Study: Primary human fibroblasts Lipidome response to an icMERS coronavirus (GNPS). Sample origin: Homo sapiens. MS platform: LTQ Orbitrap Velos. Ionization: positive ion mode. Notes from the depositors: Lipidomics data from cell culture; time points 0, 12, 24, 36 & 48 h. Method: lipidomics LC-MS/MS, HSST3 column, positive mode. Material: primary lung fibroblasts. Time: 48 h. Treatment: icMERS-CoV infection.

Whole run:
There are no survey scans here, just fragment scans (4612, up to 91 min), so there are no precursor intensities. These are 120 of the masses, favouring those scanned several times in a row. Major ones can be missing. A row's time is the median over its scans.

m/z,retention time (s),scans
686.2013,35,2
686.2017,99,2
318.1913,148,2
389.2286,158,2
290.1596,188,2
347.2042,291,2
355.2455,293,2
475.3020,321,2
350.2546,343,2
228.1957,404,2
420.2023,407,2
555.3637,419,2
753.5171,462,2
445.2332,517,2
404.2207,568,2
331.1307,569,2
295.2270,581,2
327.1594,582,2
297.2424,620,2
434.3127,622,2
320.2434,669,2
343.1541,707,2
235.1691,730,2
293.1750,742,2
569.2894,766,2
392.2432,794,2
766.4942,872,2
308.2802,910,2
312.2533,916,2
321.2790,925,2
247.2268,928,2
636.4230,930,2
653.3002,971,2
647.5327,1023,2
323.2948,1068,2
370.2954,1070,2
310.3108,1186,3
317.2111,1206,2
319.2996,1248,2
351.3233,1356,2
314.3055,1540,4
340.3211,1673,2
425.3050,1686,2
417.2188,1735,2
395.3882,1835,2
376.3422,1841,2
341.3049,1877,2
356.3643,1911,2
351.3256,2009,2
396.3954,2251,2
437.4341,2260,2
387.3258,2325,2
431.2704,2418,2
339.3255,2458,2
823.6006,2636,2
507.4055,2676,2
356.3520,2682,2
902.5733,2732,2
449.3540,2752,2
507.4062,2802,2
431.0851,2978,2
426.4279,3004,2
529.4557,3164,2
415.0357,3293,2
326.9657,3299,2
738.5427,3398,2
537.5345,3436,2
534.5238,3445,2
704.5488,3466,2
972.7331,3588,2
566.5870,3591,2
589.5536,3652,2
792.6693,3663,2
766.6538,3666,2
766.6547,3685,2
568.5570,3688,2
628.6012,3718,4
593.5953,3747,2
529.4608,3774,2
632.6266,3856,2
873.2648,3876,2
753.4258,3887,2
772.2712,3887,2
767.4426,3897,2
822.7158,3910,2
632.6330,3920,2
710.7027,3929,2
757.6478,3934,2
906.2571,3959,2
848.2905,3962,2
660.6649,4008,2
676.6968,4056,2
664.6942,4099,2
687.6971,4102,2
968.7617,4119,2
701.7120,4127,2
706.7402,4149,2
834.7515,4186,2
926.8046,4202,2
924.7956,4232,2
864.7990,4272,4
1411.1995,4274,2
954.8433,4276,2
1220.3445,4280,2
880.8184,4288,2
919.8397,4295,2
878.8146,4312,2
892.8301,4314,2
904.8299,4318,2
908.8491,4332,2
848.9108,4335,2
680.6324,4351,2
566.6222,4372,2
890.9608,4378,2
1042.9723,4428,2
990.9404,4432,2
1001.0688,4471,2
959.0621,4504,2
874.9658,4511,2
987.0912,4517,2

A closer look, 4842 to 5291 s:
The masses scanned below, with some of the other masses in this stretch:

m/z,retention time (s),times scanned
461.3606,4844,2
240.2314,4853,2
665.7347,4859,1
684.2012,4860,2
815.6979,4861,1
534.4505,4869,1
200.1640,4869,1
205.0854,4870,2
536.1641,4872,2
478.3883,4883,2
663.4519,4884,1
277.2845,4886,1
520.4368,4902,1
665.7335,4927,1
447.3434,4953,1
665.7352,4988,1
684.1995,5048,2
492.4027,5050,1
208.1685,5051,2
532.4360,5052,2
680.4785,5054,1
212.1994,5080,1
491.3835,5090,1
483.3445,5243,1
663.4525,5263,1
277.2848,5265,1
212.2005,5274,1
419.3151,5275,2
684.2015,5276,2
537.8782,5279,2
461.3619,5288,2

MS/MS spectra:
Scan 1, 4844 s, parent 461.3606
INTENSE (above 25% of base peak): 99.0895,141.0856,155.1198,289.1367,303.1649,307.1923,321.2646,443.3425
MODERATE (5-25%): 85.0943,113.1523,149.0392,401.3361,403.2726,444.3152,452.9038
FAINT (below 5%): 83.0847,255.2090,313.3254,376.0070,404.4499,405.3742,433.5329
Tentative composition C29H49O4+. A better scan would help confirm this. Much of the strong signal is not assigned to this ion.

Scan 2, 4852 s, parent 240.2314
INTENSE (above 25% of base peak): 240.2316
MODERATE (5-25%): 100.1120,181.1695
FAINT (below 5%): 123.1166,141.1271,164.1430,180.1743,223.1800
Tentative composition C15H30NO+. Confidence 0.64.
Fragment ions:
  240.2316: C15H30NO+ precursor
  180.1743: C12H22N+ (C3H8O lost)
  141.1271: C9H17O+ (C6H13N lost)
  123.1166: C9H15+ (C6H15NO lost)
  100.1120: C6H14N+ (C9H16O lost)

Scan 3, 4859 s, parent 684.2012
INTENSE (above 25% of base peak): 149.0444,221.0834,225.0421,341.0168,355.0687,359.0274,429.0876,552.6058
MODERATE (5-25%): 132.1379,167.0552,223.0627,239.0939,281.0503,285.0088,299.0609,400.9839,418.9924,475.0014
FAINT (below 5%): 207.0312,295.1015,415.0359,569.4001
Reads as siloxane background ion. Confidence 0.95.

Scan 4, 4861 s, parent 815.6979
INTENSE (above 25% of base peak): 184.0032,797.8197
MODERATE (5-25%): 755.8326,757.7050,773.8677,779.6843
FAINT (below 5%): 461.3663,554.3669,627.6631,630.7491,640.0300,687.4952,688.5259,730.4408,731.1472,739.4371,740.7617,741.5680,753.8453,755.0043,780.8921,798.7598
Tentative composition C47H96N2O6P+.

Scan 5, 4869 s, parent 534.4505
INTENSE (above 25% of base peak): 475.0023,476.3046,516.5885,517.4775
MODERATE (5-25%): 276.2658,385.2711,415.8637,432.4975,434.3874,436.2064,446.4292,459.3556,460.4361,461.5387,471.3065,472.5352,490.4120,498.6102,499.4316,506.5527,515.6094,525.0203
Tentative composition C33H60NO4+. A better scan would help confirm this.

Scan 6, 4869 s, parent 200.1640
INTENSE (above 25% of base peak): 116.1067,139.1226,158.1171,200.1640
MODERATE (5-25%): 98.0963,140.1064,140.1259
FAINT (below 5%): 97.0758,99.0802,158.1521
Likely formula C11H21NO2 ([M+H]+, ion C11H22NO2+). Confidence 0.74.
Fragment ions:
  200.1640: C11H22NO2+ precursor
  158.1171: C8H16NO2+ (C3H6 lost)
  140.1064: C8H14NO+ (C3H8O lost)
  116.1067: C6H14NO+ (C5H8O lost)
  98.0963: C6H12N+ (C5H10O2 lost)

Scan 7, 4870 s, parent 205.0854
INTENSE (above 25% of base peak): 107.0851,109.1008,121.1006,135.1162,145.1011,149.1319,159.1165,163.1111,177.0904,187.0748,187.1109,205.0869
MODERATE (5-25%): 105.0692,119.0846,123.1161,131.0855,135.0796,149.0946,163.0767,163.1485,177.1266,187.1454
Composition C12H13O3+; not identified further.

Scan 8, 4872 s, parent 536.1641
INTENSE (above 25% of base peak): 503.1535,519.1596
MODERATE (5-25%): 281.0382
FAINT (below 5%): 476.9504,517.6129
Reads as siloxane background ion. A better scan would help confirm this. Confidence 0.93.

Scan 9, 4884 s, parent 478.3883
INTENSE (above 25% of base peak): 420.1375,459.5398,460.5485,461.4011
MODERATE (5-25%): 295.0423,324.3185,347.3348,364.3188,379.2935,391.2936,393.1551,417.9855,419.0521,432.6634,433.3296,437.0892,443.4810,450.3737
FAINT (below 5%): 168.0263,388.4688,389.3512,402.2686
Tentative composition C29H52NO4+. Much of the strong signal is not assigned to this ion.

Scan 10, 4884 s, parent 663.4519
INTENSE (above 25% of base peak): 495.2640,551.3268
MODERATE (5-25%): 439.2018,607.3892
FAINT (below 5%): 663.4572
[M+H]+ of C42H63O4P; probably Tris(2,4-di-tert-butylphenyl)phosphate, CC(C)(C)c1ccc(OP(=O)(Oc2ccc(C(C)(C)C)cc2C(C)(C)C)Oc2ccc(C(C)(C)C)cc2C(C)(C)C)c(C(C)(C)C)c1 or a near isomer. Confidence 0.75.
Structure candidates for C42H63O4P [M+H]+, most likely first:
  Tris(2,4-di-tert-butylphenyl)phosphate, CC(C)(C)c1ccc(OP(=O)(Oc2ccc(C(C)(C)C)cc2C(C)(C)C)Oc2ccc(C(C)(C)C)cc2C(C)(C)C)c(C(C)(C)C)c1 (0.49)
  tris(3,5-ditert-butylphenyl) phosphate, CC(C)(C)c1cc(OP(=O)(Oc2cc(C(C)(C)C)cc(C(C)(C)C)c2)Oc2cc(C(C)(C)C)cc(C(C)(C)C)c2)cc(C(C)(C)C)c1 (0.04)
  none of these (0.47)
Fragment ions:
  663.4572: C42H64O4P+ precursor
  607.3892: C38H56O4P+ (C4H8 lost)
  551.3268: C34H48O4P+ (C8H16 lost)
  495.2640: C30H40O4P+ (C12H24 lost)
  439.2018: C26H32O4P+

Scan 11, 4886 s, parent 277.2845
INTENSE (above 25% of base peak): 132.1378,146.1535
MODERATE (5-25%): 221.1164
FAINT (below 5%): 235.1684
Low-mass fragments fit 146.1535 C8H20NO+, 132.1378 C7H18NO+.

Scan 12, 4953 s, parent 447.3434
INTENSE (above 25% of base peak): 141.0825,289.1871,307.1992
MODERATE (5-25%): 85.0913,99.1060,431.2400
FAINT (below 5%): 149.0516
Tentative composition C28H47O4+. A better scan would help confirm this. Much of the strong signal is not assigned to this ion.

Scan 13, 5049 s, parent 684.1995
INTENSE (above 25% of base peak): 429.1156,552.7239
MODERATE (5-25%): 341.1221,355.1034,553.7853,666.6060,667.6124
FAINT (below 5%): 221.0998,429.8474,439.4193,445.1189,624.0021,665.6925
Reads as siloxane background ion. A better scan would help confirm this. Confidence 0.93.

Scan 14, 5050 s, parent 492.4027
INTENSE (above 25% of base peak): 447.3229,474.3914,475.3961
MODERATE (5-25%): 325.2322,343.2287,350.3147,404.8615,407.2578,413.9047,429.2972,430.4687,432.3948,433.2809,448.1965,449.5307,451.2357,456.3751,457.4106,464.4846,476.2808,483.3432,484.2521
Tentative composition C30H54NO4+. Much of the strong signal is not assigned to this ion.

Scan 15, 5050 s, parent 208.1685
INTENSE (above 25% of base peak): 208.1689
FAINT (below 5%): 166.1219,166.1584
Composition C13H22NO+; not identified further. Confidence 0.93.
Fragment ions:
  208.1689: C13H22NO+ precursor
  166.1584: C11H20N+ (C2H2O lost)
  166.1219: C10H16NO+ (C3H6 lost)

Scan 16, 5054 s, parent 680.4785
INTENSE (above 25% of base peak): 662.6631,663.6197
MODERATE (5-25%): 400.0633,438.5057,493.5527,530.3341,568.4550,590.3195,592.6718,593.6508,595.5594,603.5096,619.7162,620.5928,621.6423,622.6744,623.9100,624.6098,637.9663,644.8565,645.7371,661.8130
Tentative composition C42H67NO4P+. Another ion of the same compound would help confirm this. Much of the strong signal is not assigned to this ion.

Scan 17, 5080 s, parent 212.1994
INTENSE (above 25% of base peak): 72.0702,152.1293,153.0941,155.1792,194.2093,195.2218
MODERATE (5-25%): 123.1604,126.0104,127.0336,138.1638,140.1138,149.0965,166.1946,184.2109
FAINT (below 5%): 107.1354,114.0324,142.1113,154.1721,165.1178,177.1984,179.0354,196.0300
Tentative composition C13H26NO+. A better scan would help confirm this. Much of the strong signal is not assigned to this ion.

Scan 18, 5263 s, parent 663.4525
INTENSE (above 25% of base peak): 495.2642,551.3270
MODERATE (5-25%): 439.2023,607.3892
[M+H]+ of C42H63O4P; probably Tris(2,4-di-tert-butylphenyl)phosphate, CC(C)(C)c1ccc(OP(=O)(Oc2ccc(C(C)(C)C)cc2C(C)(C)C)Oc2ccc(C(C)(C)C)cc2C(C)(C)C)c(C(C)(C)C)c1 or a near isomer. Confidence 0.75. Likely class: Organic phosphoric acids and derivatives.
Structure candidates for C42H63O4P [M+H]+, most likely first:
  Tris(2,4-di-tert-butylphenyl)phosphate, CC(C)(C)c1ccc(OP(=O)(Oc2ccc(C(C)(C)C)cc2C(C)(C)C)Oc2ccc(C(C)(C)C)cc2C(C)(C)C)c(C(C)(C)C)c1 (0.49)
  tris(3,5-ditert-butylphenyl) phosphate, CC(C)(C)c1cc(OP(=O)(Oc2cc(C(C)(C)C)cc(C(C)(C)C)c2)Oc2cc(C(C)(C)C)cc(C(C)(C)C)c2)cc(C(C)(C)C)c1 (0.04)
  none of these (0.47)
Fragment ions:
  607.3892: C38H56O4P+ (C4H8 lost)
  551.3270: C34H48O4P+ (C8H16 lost)
  495.2642: C30H40O4P+ (C12H24 lost)
  439.2023: C26H32O4P+

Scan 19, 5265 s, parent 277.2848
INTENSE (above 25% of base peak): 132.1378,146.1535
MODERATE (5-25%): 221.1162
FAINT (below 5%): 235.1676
Low-mass fragments fit 146.1535 C8H20NO+, 132.1378 C7H18NO+.

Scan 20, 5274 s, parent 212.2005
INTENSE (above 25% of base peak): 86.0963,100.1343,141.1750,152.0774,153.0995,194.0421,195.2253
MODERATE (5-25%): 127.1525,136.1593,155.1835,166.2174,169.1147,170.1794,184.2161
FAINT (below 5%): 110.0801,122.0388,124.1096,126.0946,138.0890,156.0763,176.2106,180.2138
Likely formula C13H25NO ([M+H]+, ion C13H26NO+). Much of the strong signal is not assigned to this ion.

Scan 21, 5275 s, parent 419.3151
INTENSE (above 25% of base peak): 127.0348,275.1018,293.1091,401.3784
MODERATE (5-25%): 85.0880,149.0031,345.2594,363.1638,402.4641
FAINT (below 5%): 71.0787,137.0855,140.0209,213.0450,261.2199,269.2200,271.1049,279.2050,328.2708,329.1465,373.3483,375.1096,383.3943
Tentative composition C26H43O4+. A better scan would help confirm this. Much of the strong signal is not assigned to this ion.

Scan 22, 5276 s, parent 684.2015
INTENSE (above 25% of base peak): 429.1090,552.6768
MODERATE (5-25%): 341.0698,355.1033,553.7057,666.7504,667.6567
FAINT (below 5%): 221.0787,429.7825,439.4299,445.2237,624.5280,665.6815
Reads as siloxane background ion. A better scan would help confirm this. Confidence 0.93.

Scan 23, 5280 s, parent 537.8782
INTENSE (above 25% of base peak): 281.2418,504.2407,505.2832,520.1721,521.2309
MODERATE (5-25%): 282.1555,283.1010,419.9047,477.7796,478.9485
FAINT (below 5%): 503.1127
Reads as inorganic or metal-containing ion. A better scan would help confirm this. Confidence 0.78.

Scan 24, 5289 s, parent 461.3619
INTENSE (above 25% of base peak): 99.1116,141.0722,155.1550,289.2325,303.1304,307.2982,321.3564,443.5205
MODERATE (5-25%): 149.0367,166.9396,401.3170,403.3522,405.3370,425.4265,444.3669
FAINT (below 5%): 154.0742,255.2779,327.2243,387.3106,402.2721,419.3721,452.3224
Tentative composition C29H49O4+. A better scan would help confirm this. Much of the strong signal is not assigned to this ion.

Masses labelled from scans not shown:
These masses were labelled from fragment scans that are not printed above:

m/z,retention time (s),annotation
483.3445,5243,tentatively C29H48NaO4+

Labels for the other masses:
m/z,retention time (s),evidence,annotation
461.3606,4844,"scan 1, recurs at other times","tentatively C29H49O4+ (the spectrum may be mixed) (perhaps background, or a peak's tail)"
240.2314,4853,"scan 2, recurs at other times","tentatively C15H30NO+ (perhaps background, or a peak's tail)"
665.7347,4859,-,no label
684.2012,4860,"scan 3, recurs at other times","probably a siloxane background ion (perhaps background, or a peak's tail)"
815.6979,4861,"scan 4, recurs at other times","tentatively C47H96N2O6P+ (perhaps background, or a peak's tail)"
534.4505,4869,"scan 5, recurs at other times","tentatively C33H60NO4+ (perhaps background, or a peak's tail)"
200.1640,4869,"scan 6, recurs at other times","probably C11H21NO2 [M+H]+ (perhaps background, or a peak's tail)"
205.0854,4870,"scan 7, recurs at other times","probably C12H13O3+ (perhaps background, or a peak's tail)"
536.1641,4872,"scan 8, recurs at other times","probably a siloxane background ion (perhaps background, or a peak's tail)"
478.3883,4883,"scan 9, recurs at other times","tentatively C29H52NO4+ (the spectrum may be mixed) (perhaps background, or a peak's tail)"
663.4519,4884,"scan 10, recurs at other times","likely Tris(2,4-di-tert-butylphenyl)phosphate or an isomer, C42H63O4P [M+H]+, usually a lab contaminant (perhaps background, or a peak's tail)"
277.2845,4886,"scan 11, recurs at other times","no label (perhaps background, or a peak's tail)"
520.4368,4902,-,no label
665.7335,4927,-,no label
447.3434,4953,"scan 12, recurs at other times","tentatively C28H47O4+ (the spectrum may be mixed) (perhaps background, or a peak's tail)"
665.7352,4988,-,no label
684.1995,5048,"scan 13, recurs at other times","probably a siloxane background ion (perhaps background, or a peak's tail)"
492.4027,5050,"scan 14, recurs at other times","tentatively C30H54NO4+ (the spectrum may be mixed) (perhaps background, or a peak's tail)"
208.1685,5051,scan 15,C13H22NO+
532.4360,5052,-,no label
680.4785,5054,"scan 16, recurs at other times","tentatively C42H67NO4P+ (the spectrum may be mixed) (perhaps background, or a peak's tail)"
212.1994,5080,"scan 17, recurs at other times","tentatively C13H26NO+ (the spectrum may be mixed) (perhaps background, or a peak's tail)"
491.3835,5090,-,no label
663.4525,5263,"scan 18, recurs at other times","likely Tris(2,4-di-tert-butylphenyl)phosphate or an isomer, C42H63O4P [M+H]+, usually a lab contaminant (perhaps background, or a peak's tail)"
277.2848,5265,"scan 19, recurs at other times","no label (perhaps background, or a peak's tail)"
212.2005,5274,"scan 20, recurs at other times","probably C13H25NO [M+H]+ (the spectrum may be mixed) (perhaps background, or a peak's tail)"
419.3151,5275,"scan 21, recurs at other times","tentatively C26H43O4+ (the spectrum may be mixed) (perhaps background, or a peak's tail)"
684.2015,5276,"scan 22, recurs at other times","probably a siloxane background ion (perhaps background, or a peak's tail)"
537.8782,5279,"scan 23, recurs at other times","probably an inorganic or metal-containing ion (perhaps background, or a peak's tail)"
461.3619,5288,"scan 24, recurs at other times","tentatively C29H49O4+ (the spectrum may be mixed) (perhaps background, or a peak's tail)"